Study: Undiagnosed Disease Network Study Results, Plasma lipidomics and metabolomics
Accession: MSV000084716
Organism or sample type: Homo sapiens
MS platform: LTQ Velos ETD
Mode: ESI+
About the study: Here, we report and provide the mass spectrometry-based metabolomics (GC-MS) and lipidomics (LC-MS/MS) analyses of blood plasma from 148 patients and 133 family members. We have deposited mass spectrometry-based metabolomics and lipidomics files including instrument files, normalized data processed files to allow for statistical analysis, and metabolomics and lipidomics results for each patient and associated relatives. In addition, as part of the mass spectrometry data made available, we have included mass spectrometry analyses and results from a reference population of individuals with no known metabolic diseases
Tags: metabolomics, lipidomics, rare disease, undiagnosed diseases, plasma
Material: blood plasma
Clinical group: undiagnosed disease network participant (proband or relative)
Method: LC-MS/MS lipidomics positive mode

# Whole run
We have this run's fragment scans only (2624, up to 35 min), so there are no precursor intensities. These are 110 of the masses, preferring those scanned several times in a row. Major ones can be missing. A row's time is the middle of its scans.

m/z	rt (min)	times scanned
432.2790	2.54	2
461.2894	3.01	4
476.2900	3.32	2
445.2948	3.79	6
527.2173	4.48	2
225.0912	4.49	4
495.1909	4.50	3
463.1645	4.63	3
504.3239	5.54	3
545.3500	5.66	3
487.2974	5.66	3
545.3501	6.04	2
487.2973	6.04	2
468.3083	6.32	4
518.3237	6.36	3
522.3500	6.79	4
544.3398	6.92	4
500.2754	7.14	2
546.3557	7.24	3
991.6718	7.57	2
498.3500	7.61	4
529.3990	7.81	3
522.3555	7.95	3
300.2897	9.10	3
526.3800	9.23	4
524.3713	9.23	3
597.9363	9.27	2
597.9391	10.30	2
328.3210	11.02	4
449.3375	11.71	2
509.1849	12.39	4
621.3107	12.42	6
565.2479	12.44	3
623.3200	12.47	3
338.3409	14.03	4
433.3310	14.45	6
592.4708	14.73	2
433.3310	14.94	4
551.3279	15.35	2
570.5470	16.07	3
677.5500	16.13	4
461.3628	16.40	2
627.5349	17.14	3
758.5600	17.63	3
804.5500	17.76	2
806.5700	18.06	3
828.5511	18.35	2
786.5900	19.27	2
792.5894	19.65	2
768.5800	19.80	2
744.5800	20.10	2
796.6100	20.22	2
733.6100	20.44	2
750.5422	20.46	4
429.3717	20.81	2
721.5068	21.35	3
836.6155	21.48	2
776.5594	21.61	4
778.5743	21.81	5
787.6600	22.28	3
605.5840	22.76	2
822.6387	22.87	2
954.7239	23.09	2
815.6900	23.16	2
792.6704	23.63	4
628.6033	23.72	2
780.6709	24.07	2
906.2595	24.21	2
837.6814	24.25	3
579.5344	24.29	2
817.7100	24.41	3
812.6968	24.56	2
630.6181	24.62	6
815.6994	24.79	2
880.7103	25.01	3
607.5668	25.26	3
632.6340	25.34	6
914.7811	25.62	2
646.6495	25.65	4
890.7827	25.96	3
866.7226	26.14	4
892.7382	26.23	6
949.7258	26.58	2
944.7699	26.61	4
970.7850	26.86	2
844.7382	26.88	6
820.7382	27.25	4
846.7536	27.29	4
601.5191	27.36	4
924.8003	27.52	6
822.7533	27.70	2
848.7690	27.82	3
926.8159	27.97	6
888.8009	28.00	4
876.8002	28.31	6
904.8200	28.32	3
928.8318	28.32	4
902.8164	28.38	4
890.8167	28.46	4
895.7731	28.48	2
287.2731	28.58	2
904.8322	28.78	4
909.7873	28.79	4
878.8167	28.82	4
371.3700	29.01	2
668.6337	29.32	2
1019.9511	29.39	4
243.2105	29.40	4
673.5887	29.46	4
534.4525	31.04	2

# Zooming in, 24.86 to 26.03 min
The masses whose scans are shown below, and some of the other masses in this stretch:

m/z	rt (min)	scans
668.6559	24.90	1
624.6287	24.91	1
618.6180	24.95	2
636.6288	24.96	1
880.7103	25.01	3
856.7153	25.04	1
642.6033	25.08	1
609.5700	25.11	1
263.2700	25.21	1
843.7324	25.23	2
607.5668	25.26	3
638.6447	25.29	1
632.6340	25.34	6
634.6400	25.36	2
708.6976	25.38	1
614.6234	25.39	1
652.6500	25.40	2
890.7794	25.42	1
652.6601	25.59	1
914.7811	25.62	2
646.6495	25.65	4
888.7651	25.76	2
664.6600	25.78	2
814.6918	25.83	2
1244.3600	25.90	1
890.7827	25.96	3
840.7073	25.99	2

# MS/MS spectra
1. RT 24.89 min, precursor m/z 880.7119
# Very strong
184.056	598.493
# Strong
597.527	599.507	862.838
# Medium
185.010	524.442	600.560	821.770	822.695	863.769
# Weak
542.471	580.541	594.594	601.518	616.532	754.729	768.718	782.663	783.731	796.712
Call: Tentative composition C52H99NO7P+. This scan alone may not settle the call.

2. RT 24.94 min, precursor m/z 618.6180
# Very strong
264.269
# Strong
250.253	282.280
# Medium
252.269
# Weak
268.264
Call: Lipid: Cer 18:1;O2/23:0 (C41H81NO3, [M+H-H2O]+). Double-bond positions are not determined.
Assigned peaks:
250.253 C17H32N+
252.269 C17H34N+
264.269 C18H34N+
268.264 C17H34NO+
282.280 C18H36NO+

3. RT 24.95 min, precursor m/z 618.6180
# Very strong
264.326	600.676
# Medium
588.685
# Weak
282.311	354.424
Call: Composition C41H80NO2+; not identified further. This scan alone may not settle the call. Some main peaks are unassigned, so the spectrum may be mixed.

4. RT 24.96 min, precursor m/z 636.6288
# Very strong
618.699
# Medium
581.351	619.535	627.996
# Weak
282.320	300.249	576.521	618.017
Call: Tentative composition C41H82NO3+. This scan alone may not settle the call. Some main peaks are unassigned, so the spectrum may be mixed.

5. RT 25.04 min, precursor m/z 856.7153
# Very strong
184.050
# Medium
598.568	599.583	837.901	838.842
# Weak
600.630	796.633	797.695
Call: Probably PC O-42:2, C50H98NO7P, as [M+H]+. This scan alone may not settle the call.

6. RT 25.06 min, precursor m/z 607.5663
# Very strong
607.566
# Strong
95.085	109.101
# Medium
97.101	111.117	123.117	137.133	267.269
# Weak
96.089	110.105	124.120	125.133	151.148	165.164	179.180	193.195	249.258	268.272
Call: Composition C39H75O4+; not identified further. Likely class: Glycerolipids.
Assigned peaks:
95.085 C7H11+
97.101 C7H13+
109.101 C8H13+
111.117 C8H15+
123.117 C9H15+
125.133 C9H17+
137.133 C10H17+
151.148 C11H19+
165.164 C12H21+
193.195 C14H25+
249.258 C18H33+
267.269 C18H35O+
607.566 C39H75O4+ (precursor)

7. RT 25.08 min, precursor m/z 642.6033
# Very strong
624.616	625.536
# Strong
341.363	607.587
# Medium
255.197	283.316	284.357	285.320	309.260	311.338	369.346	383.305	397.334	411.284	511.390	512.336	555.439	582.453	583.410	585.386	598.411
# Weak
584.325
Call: Tentative composition C39H80NO5+.

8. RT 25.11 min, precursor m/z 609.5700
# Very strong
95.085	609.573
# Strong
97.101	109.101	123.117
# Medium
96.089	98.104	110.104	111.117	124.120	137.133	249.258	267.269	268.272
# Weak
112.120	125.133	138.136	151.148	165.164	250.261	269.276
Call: Formula candidates: C41H73N2O+, score 0.14. By mass alone: 151.148 C11H19+, 137.133 C10H17+, 125.133 C9H17+, 123.117 C9H15+, 111.117 C8H15+, 109.101 C8H13+, 97.101 C7H13+, 95.085 C7H11+.

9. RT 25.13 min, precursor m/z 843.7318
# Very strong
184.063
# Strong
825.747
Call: Tentative composition C49H100N2O6P+. This scan alone may not settle the call.

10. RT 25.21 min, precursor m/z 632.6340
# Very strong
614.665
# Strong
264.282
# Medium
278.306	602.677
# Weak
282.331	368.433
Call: Composition C42H82NO2+; not identified further. This scan alone may not settle the call. Some main peaks are unassigned, so the spectrum may be mixed.

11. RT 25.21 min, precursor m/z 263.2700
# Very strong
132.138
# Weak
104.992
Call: Tentative composition C14H35N2O2+.
Assigned peaks:
132.138 C7H18NO+

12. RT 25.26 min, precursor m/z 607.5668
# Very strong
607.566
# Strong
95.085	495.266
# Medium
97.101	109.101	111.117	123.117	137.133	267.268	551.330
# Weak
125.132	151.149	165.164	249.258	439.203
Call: Likely formula C39H76O5 ([M+H-H2O]+, ion C39H75O4+).
Assigned peaks:
95.085 C7H11+
97.101 C7H13+
109.101 C8H13+
111.117 C8H15+
123.117 C9H15+
125.132 C9H17+
137.133 C10H17+
151.149 C11H19+
165.164 C12H21+
249.258 C18H33+
267.268 C18H35O+
607.566 C39H75O4+ (precursor)

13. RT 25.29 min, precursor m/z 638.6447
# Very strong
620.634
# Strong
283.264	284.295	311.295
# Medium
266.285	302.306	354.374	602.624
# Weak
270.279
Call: Probably Cer 41:0;O2, C41H83NO3, as [M+H]+.
Assigned peaks:
266.285 C18H36N+
270.279 C17H36NO+
283.264 C18H35O2+
284.295 C18H38NO+
302.306 C18H40NO2+
311.295 C20H39O2+
354.374 C23H48NO+
602.624 C41H80NO+ (2 H2O lost)
620.634 C41H82NO2+ (H2O lost)

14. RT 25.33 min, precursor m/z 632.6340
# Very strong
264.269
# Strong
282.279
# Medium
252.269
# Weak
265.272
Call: ceramide; Cer 18:1;O2/24:0; C42H83NO3; [M+H-H2O]+.
Assigned peaks:
252.269 C17H34N+
264.269 C18H34N+
282.279 C18H36NO+

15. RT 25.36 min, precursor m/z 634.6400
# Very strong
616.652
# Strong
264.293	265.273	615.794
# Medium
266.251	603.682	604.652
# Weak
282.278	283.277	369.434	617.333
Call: Tentative composition C42H82NO2+. The selected precursor is its M+2 isotope peak.

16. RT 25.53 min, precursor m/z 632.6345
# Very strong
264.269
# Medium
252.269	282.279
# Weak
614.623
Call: ceramide; Cer 18:1;O2/24:0; C42H83NO3; [M+H-H2O]+. Double-bond positions are not determined.
Assigned peaks:
252.269 C17H34N+
264.269 C18H34N+
282.279 C18H36NO+
614.623 C42H80NO+ (H2O lost)

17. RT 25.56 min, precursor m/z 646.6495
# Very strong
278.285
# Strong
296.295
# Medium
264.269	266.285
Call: Composition C43H84NO2+; not identified further.
Assigned peaks:
264.269 C18H34N+
266.285 C18H36N+
278.285 C19H36N+
296.295 C19H38NO+

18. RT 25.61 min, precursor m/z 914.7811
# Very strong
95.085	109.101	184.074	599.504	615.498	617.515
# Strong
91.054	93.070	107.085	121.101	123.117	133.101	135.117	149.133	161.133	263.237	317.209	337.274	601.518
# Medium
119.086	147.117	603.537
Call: Level 4: C57H100O7 | [M+NH4]+.
Assigned peaks:
91.054 C7H7+
93.070 C7H9+
95.085 C7H11+
107.085 C8H11+
109.101 C8H13+
119.086 C9H11+
121.101 C9H13+
123.117 C9H15+
133.101 C10H13+
135.117 C10H15+
147.117 C11H15+
149.133 C11H17+
161.133 C12H17+
263.237 C18H31O+
337.274 C21H37O3+
599.504 C39H67O4+
601.518 C39H69O4+
603.537 C39H71O4+
615.498 C39H67O5+
617.515 C39H69O5+

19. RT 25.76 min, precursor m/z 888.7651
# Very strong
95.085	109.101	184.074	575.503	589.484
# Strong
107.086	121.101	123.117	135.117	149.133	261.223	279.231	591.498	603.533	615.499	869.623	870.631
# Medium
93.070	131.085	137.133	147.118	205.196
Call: The ion is best explained as C55H102NO7+.
Assigned peaks:
93.070 C7H9+
95.085 C7H11+
107.086 C8H11+
109.101 C8H13+
121.101 C9H13+
123.117 C9H15+
131.085 C10H11+
135.117 C10H15+
137.133 C10H17+
147.118 C11H15+
149.133 C11H17+
279.231 C18H31O2+
575.503 C37H67O4+
589.484 C37H65O5+
591.498 C37H67O5+
603.533 C39H71O4+
615.499 C39H67O5+

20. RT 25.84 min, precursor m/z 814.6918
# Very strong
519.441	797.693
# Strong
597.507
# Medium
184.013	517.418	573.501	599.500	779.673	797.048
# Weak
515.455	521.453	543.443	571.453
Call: Composition C51H92NO6+; not identified further.
Assigned peaks:
519.441 C33H59O4+
597.507 C36H69O6+
797.693 C51H91NO5+•

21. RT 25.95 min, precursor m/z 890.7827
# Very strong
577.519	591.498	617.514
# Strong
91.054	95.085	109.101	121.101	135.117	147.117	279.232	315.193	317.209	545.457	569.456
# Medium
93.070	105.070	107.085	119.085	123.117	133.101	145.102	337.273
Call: Tentative composition C55H104NO7+.
Assigned peaks:
91.054 C7H7+
93.070 C7H9+
95.085 C7H11+
105.070 C8H9+
107.085 C8H11+
109.101 C8H13+
119.085 C9H11+
121.101 C9H13+
123.117 C9H15+
133.101 C10H13+
135.117 C10H15+
145.102 C11H13+
147.117 C11H15+
279.232 C18H31O2+
337.273 C21H37O3+
545.457 C35H61O4+
577.519 C37H69O4+
591.498 C37H67O5+
617.514 C39H69O5+

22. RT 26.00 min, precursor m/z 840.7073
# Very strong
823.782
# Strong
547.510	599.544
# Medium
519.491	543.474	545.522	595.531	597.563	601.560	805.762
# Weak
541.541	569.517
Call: Tentative composition C53H94NO6+.

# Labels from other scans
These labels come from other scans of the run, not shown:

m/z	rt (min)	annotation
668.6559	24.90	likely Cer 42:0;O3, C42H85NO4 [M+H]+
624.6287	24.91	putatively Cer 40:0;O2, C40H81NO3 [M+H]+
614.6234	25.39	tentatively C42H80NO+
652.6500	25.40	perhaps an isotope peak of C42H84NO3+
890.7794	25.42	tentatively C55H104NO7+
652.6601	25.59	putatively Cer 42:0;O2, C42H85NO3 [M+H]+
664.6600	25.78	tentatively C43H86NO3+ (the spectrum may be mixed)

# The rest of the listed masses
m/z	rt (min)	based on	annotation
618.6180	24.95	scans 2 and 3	Cer 18:1;O2/23:0, C41H81NO3 [M+H-H2O]+
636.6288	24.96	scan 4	tentatively C41H82NO3+ (the spectrum may be mixed)
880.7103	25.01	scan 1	tentatively C52H99NO7P+
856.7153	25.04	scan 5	likely PC O-42:2, C50H98NO7P [M+H]+
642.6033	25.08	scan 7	tentatively C39H80NO5+
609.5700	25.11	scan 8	unassigned
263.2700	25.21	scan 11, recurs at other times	tentatively C14H35N2O2+ (perhaps background, or a peak's tail)
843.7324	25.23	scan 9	tentatively C49H100N2O6P+
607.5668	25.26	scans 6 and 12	probably C39H76O5 [M+H-H2O]+
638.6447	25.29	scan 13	likely Cer 41:0;O2, C41H83NO3 [M+H]+
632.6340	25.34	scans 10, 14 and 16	Cer 18:1;O2/24:0, C42H83NO3 [M+H-H2O]+
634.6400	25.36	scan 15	perhaps an isotope peak of C42H82NO2+
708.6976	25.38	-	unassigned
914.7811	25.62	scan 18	probably C57H100O7 [M+NH4]+
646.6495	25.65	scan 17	C43H84NO2+
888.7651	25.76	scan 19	C55H102NO7+
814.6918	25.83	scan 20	C51H92NO6+
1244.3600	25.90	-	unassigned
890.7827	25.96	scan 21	tentatively C55H104NO7+
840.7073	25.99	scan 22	tentatively C53H94NO6+